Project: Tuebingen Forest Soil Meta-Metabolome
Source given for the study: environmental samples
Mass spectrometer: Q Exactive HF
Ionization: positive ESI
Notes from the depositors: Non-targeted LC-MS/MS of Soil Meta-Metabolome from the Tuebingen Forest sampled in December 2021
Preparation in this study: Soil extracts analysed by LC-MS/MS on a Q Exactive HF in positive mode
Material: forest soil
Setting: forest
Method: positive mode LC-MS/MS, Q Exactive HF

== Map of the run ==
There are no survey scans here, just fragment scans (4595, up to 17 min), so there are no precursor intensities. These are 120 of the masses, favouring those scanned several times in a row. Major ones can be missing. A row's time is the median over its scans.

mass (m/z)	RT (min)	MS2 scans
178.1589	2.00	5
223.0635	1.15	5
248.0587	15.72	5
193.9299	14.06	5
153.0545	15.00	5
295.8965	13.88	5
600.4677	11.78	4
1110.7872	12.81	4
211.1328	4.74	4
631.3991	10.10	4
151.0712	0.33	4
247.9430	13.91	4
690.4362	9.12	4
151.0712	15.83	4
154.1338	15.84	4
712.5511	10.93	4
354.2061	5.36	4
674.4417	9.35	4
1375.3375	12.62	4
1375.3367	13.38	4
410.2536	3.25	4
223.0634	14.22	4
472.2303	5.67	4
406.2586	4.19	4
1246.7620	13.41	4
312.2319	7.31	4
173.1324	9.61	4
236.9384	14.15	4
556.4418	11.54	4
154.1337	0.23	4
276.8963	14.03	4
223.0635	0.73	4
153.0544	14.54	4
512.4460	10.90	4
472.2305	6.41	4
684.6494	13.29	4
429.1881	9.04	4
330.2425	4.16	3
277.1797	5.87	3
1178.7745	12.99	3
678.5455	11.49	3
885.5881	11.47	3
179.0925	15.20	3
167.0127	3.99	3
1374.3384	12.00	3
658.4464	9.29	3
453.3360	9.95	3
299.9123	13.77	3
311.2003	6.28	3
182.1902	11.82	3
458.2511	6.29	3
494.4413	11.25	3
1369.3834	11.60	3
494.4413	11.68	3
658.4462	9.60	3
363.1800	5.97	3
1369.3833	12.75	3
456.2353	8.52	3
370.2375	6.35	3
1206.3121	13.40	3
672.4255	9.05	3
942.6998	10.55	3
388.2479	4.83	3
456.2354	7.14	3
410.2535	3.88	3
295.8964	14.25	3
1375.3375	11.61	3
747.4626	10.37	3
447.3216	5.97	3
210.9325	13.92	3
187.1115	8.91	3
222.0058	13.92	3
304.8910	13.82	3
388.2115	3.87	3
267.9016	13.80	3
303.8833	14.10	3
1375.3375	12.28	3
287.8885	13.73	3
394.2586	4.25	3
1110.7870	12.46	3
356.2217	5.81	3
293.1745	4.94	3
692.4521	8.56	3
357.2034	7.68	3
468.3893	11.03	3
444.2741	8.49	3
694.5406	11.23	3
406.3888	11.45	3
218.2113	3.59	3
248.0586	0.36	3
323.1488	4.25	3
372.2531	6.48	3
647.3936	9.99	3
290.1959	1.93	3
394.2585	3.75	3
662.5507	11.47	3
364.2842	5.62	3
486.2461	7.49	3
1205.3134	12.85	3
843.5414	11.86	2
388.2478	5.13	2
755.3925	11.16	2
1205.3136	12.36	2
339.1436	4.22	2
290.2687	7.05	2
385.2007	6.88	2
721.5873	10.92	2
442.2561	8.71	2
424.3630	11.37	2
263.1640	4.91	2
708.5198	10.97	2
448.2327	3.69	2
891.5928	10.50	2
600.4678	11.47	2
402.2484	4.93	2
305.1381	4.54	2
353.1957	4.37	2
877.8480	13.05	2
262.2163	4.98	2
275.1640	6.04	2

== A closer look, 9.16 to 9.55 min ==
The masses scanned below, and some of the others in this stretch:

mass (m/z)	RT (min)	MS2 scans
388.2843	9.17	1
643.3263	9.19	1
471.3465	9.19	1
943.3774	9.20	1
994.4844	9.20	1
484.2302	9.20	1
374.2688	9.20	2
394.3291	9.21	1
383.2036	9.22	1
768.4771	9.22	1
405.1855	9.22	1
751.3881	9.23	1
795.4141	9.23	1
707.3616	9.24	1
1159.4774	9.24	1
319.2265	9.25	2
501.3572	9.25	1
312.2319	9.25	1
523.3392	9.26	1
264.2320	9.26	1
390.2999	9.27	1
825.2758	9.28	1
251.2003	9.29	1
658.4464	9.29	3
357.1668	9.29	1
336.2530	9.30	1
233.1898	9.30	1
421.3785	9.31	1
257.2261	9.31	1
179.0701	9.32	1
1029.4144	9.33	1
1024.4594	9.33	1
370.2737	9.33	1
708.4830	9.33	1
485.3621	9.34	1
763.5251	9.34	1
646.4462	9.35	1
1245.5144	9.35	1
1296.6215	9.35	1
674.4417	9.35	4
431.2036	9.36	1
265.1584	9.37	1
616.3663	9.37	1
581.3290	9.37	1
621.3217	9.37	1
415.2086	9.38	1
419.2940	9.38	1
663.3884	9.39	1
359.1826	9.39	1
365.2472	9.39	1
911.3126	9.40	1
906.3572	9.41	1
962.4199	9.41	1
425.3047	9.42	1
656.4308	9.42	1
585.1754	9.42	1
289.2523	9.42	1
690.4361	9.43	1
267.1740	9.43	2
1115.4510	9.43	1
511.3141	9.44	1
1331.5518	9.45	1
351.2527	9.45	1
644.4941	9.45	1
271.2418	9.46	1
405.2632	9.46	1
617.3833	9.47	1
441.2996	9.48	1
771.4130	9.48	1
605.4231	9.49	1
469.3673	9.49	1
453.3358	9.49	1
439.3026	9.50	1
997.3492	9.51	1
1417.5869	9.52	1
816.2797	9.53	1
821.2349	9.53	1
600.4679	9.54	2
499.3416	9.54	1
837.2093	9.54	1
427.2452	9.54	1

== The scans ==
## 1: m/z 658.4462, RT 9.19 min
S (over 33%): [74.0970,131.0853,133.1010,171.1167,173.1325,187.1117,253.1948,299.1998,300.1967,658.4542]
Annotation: No formula scored well. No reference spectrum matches.

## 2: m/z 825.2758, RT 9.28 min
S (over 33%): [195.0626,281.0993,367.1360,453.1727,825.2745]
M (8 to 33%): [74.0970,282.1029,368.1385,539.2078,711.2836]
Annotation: No formula scored well. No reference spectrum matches.

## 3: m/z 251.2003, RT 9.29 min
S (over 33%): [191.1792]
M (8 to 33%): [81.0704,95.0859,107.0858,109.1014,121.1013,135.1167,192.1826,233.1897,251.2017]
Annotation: Ion C16H27O2+, likely [M+H]+ of C16H26O2; structure open. Estimated probability 0.97.
Candidates for C16H26O2 [M+H]+, with the chance of each: 38% Sclareolide, CC1(C)CCCC2(C)C1CCC1(C)OC(=O)CC12; 4% CC1CCC2C(C)(C)CCCC23CC(=O)OC13C; 4% CC1CC2C(C)(C)CCCC2(C)C2CC(=O)OC12; 3% CC1CCCC2(C)C1CCC(C)C21CCC(=O)O1; 51% none of these
Annotated peaks: 251.2017 C16H27O2+ (precursor); 233.1897 C16H25O+; 191.1792 C14H23+; 109.1014 C8H13+; 107.0858 C8H11+; 95.0859 C7H11+; 81.0704 C6H9+

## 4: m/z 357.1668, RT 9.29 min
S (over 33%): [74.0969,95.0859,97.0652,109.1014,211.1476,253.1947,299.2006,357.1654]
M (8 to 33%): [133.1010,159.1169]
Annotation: Tentative composition C19H26NaO5+. Another ion of the same compound would help confirm this. Estimated probability 0.89.
Annotated peaks: 357.1654 C19H26NaO5+ (precursor); 211.1476 C16H19+; 109.1014 C8H13+; 97.0652 C6H9O+; 95.0859 C7H11+

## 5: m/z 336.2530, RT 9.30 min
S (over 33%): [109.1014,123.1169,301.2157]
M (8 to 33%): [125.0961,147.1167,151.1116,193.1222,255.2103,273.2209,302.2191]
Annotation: Ion C20H34NO3+, likely [M+NH4]+ of C20H30O3; structure open. Estimated probability 0.99.
Annotated peaks: 301.2157 C20H29O2+; 273.2209 C19H29O+; 255.2103 C19H27+; 193.1222 C12H17O2+; 151.1116 C10H15O+; 125.0961 C8H13O+; 123.1169 C9H15+; 109.1014 C8H13+

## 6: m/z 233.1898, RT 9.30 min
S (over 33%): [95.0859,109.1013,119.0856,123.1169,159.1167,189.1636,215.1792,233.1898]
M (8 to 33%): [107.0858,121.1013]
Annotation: Appears at about the same time as scan 3, and together they fit one molecule, C16H26O2, as [M+H]+ there and [M+H-H2O]+ here. So this ion is probably C16H25O+.
Annotated peaks: 233.1898 C16H25O+ (precursor); 215.1792 C16H23+; 189.1636 C14H21+; 123.1169 C9H15+; 119.0856 C9H11+; 109.1013 C8H13+; 107.0858 C8H11+; 95.0859 C7H11+

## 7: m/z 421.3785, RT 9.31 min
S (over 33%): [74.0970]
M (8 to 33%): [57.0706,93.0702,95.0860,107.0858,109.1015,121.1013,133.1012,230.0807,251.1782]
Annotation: Small ions: 109.1015 C8H13+, 107.0858 C8H11+, 95.0860 C7H11+, 93.0702 C7H9+. No formula scored well. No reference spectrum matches.

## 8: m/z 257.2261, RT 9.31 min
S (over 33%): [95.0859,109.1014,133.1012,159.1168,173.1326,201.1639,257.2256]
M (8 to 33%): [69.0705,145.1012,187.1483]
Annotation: Composition C19H29+; not identified further. Estimated probability 1.00.
Annotated peaks: 257.2256 C19H29+ (precursor); 201.1639 C15H21+; 187.1483 C14H19+; 109.1014 C8H13+; 95.0859 C7H11+; 69.0705 C5H9+

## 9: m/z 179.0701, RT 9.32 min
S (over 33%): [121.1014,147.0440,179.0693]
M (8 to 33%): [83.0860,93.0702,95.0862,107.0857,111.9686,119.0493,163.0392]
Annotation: Ion C10H11O3+, likely [M+H]+ of C10H10O3; structure open. Estimated probability 0.91.
Annotated peaks: 179.0693 C10H11O3+ (precursor); 163.0392 C9H7O3+; 147.0440 C9H7O2+; 119.0493 C8H7O+; 107.0857 C8H11+; 95.0862 C7H11+; 93.0702 C7H9+

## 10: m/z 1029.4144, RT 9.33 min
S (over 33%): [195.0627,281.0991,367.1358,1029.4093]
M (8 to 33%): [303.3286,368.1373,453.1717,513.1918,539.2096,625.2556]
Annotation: Ion C46H70NaO24+, likely [M+Na]+ of C46H70O24; structure open. Estimated probability 0.84.
Candidates for C46H70O24 [M+Na]+, with the chance of each: 22% CC(=O)OC(C)CC(=O)OC(C)CC(=O)OC(C)CC(=O)OC(C)CC(=O)OC(C)CC(=O)OC(C)CC(=O)OC(C)CC(=O)OC(C)CC(=O)OC(C)CC(=O)OC(C)CC(=O)OC(C)CC(=O)O (in silico); 78% none of these
Annotated peaks: 1029.4093 C46H70NaO24+ (precursor); 625.2556 C23H45O19+; 513.1918 C31H29O7+; 367.1358 C16H24NaO8+; 281.0991 C12H18NaO6+; 195.0627 C8H12NaO4+

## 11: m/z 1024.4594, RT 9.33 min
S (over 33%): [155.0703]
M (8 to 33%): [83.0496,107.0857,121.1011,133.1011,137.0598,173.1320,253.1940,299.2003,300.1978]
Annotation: Comes out with scan 10, and together they fit one molecule, C46H70O24, as [M+Na]+ there and [M+NH4]+ here. The ion is then C46H74NO24+.
Annotated peaks: 299.2003 C20H27O2+; 155.0703 C8H11O3+; 137.0598 C8H9O2+; 107.0857 C8H11+; 83.0496 C5H7O+

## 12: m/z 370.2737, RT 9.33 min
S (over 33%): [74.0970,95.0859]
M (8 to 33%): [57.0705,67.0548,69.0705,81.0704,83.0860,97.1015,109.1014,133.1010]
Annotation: Composition C24H36NO2+; not identified further. Estimated probability 0.98.
Annotated peaks: 109.1014 C8H13+; 97.1015 C7H13+; 95.0859 C7H11+; 83.0860 C6H11+; 81.0704 C6H9+; 74.0970 C4H12N+; 69.0705 C5H9+; 67.0548 C5H7+; 57.0705 C4H9+

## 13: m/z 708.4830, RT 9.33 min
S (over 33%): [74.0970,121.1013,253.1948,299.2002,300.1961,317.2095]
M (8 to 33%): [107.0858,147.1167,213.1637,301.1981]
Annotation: Small ions: 107.0858 C8H11+. No formula scored well. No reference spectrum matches.

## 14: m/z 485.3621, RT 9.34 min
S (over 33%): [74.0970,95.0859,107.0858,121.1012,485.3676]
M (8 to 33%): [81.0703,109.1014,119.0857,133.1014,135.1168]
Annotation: Small ions: 119.0857 C9H11+, 109.1014 C8H13+, 107.0858 C8H11+, 95.0859 C7H11+, 81.0703 C6H9+. No formula scored well. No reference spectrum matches.

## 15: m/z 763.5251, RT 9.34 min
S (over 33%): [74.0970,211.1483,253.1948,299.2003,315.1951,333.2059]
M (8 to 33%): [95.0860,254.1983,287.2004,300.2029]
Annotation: Small ions: 95.0860 C7H11+. No formula scored well. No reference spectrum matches.

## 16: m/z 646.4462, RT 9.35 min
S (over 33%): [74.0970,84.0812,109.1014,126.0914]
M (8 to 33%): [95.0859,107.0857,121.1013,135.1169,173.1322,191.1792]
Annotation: Tentative composition C41H60NO5+. Estimated probability 0.58.
Candidates for C41H59NO5 [M+H]+, with the chance of each: 14% CC1CC2(C)CCC(C)(C(=O)NC(Cc3ccccc3)C(=O)O)CC2(C)C2=CC(=O)C3C4(C)CCC(O)C(C)(C)C4CCC3(C)C21C; 86% none of these
Annotated peaks: 191.1792 C14H23+; 126.0914 C7H12NO+; 109.1014 C8H13+; 107.0857 C8H11+; 95.0859 C7H11+; 84.0812 C5H10N+; 74.0970 C4H12N+

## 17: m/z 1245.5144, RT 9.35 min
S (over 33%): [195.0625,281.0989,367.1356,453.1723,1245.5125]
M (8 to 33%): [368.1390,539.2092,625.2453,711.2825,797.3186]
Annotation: Ion C56H86NaO29+, likely [M+Na]+ of C56H86O29; structure open. Estimated probability 0.93.
Candidates for C56H86O29 [M+Na]+, with the chance of each: 22% CC(O)CC(=O)OC(C)CC(=O)OC(C)CC(=O)OC(C)CC(=O)OC(C)CC(=O)OC(C)CC(=O)OC(C)CC(=O)OC(C)CC(=O)OC(C)CC(=O)OC(C)CC(=O)OC(C)CC(=O)OC(C)CC(=O)OC(C)CC(=O)OC(C)CC(=O)O (in silico); 78% none of these
Annotated peaks: 1245.5125 C56H86NaO29+ (precursor); 797.3186 C36H54NaO18+; 453.1723 C20H30NaO10+; 367.1356 C16H24NaO8+; 281.0989 C12H18NaO6+; 195.0625 C8H12NaO4+

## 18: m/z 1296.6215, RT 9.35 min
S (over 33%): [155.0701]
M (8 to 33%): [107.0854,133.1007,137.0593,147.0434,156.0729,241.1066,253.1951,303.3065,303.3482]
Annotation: Small ions: 155.0701 C8H11O3+, 107.0854 C8H11+. No formula scored well. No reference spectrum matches.

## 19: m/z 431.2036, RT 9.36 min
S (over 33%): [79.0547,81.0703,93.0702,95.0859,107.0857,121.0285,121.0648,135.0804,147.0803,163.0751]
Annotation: Ion C22H32NaO7+, likely [M+Na]+ of C22H32O7; structure open. Estimated probability 0.93.
Annotated peaks: 163.0751 C10H11O2+; 147.0803 C10H11O+; 135.0804 C9H11O+; 121.0648 C8H9O+; 121.0285 C7H5O2+; 107.0857 C8H11+; 95.0859 C7H11+; 93.0702 C7H9+; 81.0703 C6H9+; 79.0547 C6H7+

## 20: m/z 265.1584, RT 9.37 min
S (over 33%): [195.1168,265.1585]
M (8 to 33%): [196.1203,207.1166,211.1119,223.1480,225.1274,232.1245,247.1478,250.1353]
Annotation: Composition C19H21O+; not identified further. Estimated probability 0.99.
Annotated peaks: 265.1585 C19H21O+ (precursor); 250.1353 C18H18O+•; 247.1478 C19H19+; 232.1245 C18H16+•; 225.1274 C16H17O+; 223.1480 C17H19+; 211.1119 C15H15O+; 207.1166 C16H15+; 195.1168 C15H15+

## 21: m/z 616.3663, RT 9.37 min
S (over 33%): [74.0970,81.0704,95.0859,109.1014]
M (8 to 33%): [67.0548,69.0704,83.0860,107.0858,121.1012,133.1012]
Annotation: Small ions: 109.1014 C8H13+, 107.0858 C8H11+, 95.0859 C7H11+, 83.0860 C6H11+, 81.0704 C6H9+. No formula scored well. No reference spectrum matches.

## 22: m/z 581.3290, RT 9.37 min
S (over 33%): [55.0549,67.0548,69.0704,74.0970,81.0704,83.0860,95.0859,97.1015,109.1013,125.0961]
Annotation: Small ions: 125.0961 C8H13O+, 109.1013 C8H13+, 97.1015 C7H13+, 95.0859 C7H11+, 83.0860 C6H11+, 81.0704 C6H9+. No formula scored well. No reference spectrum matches.

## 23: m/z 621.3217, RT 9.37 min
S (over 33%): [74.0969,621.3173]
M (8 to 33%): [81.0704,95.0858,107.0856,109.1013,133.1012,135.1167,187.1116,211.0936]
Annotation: Small ions: 109.1013 C8H13+, 107.0856 C8H11+, 95.0858 C7H11+, 81.0704 C6H9+, 74.0969 C4H12N+. No formula scored well. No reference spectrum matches.

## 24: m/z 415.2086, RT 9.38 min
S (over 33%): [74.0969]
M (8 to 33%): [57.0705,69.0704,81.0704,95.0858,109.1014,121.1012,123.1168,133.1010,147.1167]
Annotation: Ion C22H32NaO6+, likely [M+Na]+ of C22H32O6; structure open. Estimated probability 0.92.
Annotated peaks: 123.1168 C9H15+; 109.1014 C8H13+; 95.0858 C7H11+; 81.0704 C6H9+; 69.0704 C5H9+; 57.0705 C4H9+

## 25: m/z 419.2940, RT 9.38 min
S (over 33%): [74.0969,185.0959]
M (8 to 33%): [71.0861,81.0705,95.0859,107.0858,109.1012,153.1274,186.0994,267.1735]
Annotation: Tentative composition C29H39O2+. Another ion of the same compound would help confirm this. Estimated probability 0.70.
Annotated peaks: 267.1735 C19H23O+; 185.0959 C13H13O+; 153.1274 C10H17O+; 109.1012 C8H13+; 107.0858 C8H11+; 95.0859 C7H11+; 81.0705 C6H9+; 71.0861 C5H11+

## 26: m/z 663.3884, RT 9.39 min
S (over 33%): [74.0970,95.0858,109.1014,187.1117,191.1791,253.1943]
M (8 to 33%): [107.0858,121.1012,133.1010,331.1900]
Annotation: Small ions: 109.1014 C8H13+, 107.0858 C8H11+, 95.0858 C7H11+. No formula scored well. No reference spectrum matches.

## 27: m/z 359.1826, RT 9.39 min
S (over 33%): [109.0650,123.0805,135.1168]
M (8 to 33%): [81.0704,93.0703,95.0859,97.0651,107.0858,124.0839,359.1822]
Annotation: Composition C19H28NaO5+; not identified further. Another ion of the same compound would help confirm this. Estimated probability 0.90.
Annotated peaks: 359.1822 C19H28NaO5+ (precursor); 123.0805 C8H11O+; 109.0650 C7H9O+; 107.0858 C8H11+; 97.0651 C6H9O+; 95.0859 C7H11+; 93.0703 C7H9+; 81.0704 C6H9+

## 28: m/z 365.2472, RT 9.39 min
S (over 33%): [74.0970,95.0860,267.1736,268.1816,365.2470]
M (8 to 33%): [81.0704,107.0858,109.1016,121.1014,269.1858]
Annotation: Composition C25H33O2+; not identified further. Estimated probability 0.97.
Annotated peaks: 365.2470 C25H33O2+ (precursor); 268.1816 C19H24O+•; 267.1736 C19H23O+; 109.1016 C8H13+; 107.0858 C8H11+; 95.0860 C7H11+; 81.0704 C6H9+

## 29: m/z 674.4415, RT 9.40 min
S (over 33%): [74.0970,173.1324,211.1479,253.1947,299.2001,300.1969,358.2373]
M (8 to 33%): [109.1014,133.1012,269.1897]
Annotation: Tentative composition C42H60NO6+. Another ion of the same compound would help confirm this. Estimated probability 0.74.
Annotated peaks: 358.2373 C22H32NO3+; 300.1969 C19H26NO2+; 299.2001 C20H27O2+; 269.1897 C19H25O+; 253.1947 C19H25+; 211.1479 C16H19+; 109.1014 C8H13+; 74.0970 C4H12N+

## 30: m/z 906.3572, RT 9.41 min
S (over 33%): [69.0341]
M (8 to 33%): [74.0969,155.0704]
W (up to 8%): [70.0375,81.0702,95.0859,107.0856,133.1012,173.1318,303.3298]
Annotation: Small ions: 155.0704 C8H11O3+, 107.0856 C8H11+, 95.0859 C7H11+, 81.0702 C6H9+, 74.0969 C4H12N+. No formula scored well. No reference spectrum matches.

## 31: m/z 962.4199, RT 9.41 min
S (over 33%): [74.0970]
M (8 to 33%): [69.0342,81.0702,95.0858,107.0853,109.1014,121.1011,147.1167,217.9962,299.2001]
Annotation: Small ions: 109.1014 C8H13+, 107.0853 C8H11+, 95.0858 C7H11+, 81.0702 C6H9+. No formula scored well. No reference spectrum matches.

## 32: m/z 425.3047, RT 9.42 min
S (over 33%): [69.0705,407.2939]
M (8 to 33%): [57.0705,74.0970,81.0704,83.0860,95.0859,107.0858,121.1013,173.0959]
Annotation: Composition C28H41O3+; not identified further. Estimated probability 1.00.
Annotated peaks: 407.2939 C28H39O2+; 173.0959 C12H13O+; 107.0858 C8H11+; 95.0859 C7H11+; 83.0860 C6H11+; 81.0704 C6H9+; 69.0705 C5H9+; 57.0705 C4H9+

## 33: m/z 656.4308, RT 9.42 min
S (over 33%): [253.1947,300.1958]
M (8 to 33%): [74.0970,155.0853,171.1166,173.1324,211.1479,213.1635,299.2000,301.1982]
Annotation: Formula candidates: C42H58NO5+ 0.61. If C42H58NO5+: fragments: 300.1958 C19H26NO2+, 299.2000 C20H27O2+, 253.1947 C19H25+, 213.1635 C16H21+, 211.1479 C16H19+, 155.0853 C12H11+, 74.0970 C4H12N+. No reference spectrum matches.

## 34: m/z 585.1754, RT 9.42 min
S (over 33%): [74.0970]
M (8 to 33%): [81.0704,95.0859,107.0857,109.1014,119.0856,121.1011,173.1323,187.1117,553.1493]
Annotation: Mass differences fit CH4O to 553.1493. Small ions: 119.0856 C9H11+, 109.1014 C8H13+, 107.0857 C8H11+, 95.0859 C7H11+, 81.0704 C6H9+. No formula scored well. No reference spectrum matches.

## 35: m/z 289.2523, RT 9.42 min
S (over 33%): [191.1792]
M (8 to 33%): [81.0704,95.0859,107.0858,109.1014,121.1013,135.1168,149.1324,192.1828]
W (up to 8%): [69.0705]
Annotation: Composition C20H33O+; not identified further. Estimated probability 1.00.
Annotated peaks: 191.1792 C14H23+; 149.1324 C11H17+; 109.1014 C8H13+; 107.0858 C8H11+; 95.0859 C7H11+; 81.0704 C6H9+; 69.0705 C5H9+

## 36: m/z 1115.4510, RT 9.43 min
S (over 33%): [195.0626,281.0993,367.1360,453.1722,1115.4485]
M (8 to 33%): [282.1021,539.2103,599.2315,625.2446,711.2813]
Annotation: Ion C50H76NaO26+, likely [M+Na]+ of C50H76O26; structure open. Estimated probability 0.80.
Candidates for C50H76O26 [M+Na]+, with the chance of each: 15% CC(=O)OC(C)CC(=O)OC(C)CC(=O)OC(C)CC(=O)OC(C)CC(=O)OC(C)CC(=O)OC(C)CC(=O)OC(C)CC(=O)OC(C)CC(=O)OC(C)CC(=O)OC(C)CC(=O)OC(C)CC(=O)OC(C)CC(=O)O (in silico); 85% none of these
Annotated peaks: 1115.4485 C50H76NaO26+ (precursor); 453.1722 C20H30NaO10+; 367.1360 C16H24NaO8+; 281.0993 C12H18NaO6+; 195.0626 C8H12NaO4+

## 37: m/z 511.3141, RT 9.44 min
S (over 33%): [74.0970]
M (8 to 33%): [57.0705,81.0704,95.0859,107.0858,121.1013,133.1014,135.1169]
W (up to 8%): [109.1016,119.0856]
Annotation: Small ions: 119.0856 C9H11+, 109.1016 C8H13+, 107.0858 C8H11+, 95.0859 C7H11+, 81.0704 C6H9+. No formula scored well. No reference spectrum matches.

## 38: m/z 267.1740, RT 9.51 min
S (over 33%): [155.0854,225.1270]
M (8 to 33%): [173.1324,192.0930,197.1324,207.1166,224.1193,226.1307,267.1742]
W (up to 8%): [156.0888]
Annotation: Composition C19H23O+; not identified further. Estimated probability 1.00.
Annotated peaks: 267.1742 C19H23O+ (precursor); 225.1270 C16H17O+; 224.1193 C16H16O+•; 207.1166 C16H15+; 197.1324 C15H17+; 155.0854 C12H11+

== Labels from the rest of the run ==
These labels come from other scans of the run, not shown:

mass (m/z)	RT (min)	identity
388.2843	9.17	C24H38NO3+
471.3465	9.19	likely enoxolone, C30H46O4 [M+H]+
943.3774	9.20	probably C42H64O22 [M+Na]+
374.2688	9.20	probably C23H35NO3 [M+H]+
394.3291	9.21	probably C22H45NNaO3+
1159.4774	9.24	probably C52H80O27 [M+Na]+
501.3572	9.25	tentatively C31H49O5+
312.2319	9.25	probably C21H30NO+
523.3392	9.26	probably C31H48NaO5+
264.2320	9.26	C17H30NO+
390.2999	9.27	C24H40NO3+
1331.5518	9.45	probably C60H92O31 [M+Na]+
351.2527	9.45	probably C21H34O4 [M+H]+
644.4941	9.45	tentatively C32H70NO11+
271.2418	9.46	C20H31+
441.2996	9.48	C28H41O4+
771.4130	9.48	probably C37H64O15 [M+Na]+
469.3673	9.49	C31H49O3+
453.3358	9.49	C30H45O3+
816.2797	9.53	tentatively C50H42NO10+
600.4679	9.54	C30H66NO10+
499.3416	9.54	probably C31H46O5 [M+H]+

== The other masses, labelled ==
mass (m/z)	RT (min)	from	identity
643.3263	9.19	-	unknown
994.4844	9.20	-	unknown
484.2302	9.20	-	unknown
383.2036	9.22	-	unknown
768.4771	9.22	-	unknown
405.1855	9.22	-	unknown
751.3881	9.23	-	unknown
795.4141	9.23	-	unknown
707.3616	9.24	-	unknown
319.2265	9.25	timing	probably [M+H]+ of the molecule that gives 336.2530 (C20H30O3)
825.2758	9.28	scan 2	unknown
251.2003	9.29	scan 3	probably C16H26O2 [M+H]+
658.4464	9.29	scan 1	unknown
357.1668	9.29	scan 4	tentatively C19H26NaO5+
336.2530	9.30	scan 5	probably C20H30O3 [M+NH4]+
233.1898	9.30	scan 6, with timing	probably [M+H-H2O]+ of the molecule that gives 251.2003 (C16H26O2)
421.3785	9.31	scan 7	unknown
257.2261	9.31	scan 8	C19H29+
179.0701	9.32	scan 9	probably C10H10O3 [M+H]+
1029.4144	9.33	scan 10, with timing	probably [M+Na]+ of the molecule that gives 1024.4594 (C46H70O24)
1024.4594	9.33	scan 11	probably C46H70O24 [M+NH4]+
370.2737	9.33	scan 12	C24H36NO2+
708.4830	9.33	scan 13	unknown
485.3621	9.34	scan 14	unknown
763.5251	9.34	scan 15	unknown
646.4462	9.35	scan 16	tentatively C41H60NO5+
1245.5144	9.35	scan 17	probably C56H86O29 [M+Na]+
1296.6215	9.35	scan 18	unknown
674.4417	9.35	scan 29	tentatively C42H60NO6+
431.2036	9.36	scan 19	probably C22H32O7 [M+Na]+
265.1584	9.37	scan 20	C19H21O+
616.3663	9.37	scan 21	unknown
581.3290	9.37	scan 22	unknown
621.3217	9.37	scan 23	unknown
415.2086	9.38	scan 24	probably C22H32O6 [M+Na]+
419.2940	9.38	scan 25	tentatively C29H39O2+
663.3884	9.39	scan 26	unknown
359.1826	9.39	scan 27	probably C19H28NaO5+
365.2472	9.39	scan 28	C25H33O2+
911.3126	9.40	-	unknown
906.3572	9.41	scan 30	unknown
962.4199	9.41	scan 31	unknown
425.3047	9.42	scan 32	C28H41O3+
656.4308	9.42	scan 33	unknown
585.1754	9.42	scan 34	unknown
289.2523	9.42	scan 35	C20H33O+
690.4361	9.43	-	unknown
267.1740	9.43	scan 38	C19H23O+
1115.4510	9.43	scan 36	probably C50H76O26 [M+Na]+
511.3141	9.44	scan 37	unknown
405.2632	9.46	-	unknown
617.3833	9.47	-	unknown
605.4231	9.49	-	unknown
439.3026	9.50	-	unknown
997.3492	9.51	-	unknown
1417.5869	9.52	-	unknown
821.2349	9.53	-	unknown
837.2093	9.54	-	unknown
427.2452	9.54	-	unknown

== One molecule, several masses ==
- At 9.29 min, 2 masses probably come from one molecule, C16H26O2: 251.2003 [M+H]+ and 233.1898 [M+H-H2O]+.
- At 9.30 min, 2 masses probably come from one molecule, C20H30O3: 336.2530 [M+NH4]+ and 319.2265 [M+H]+.
- At 9.33 min, 2 masses probably come from one molecule, C46H70O24: 1024.4594 [M+NH4]+ and 1029.4144 [M+Na]+.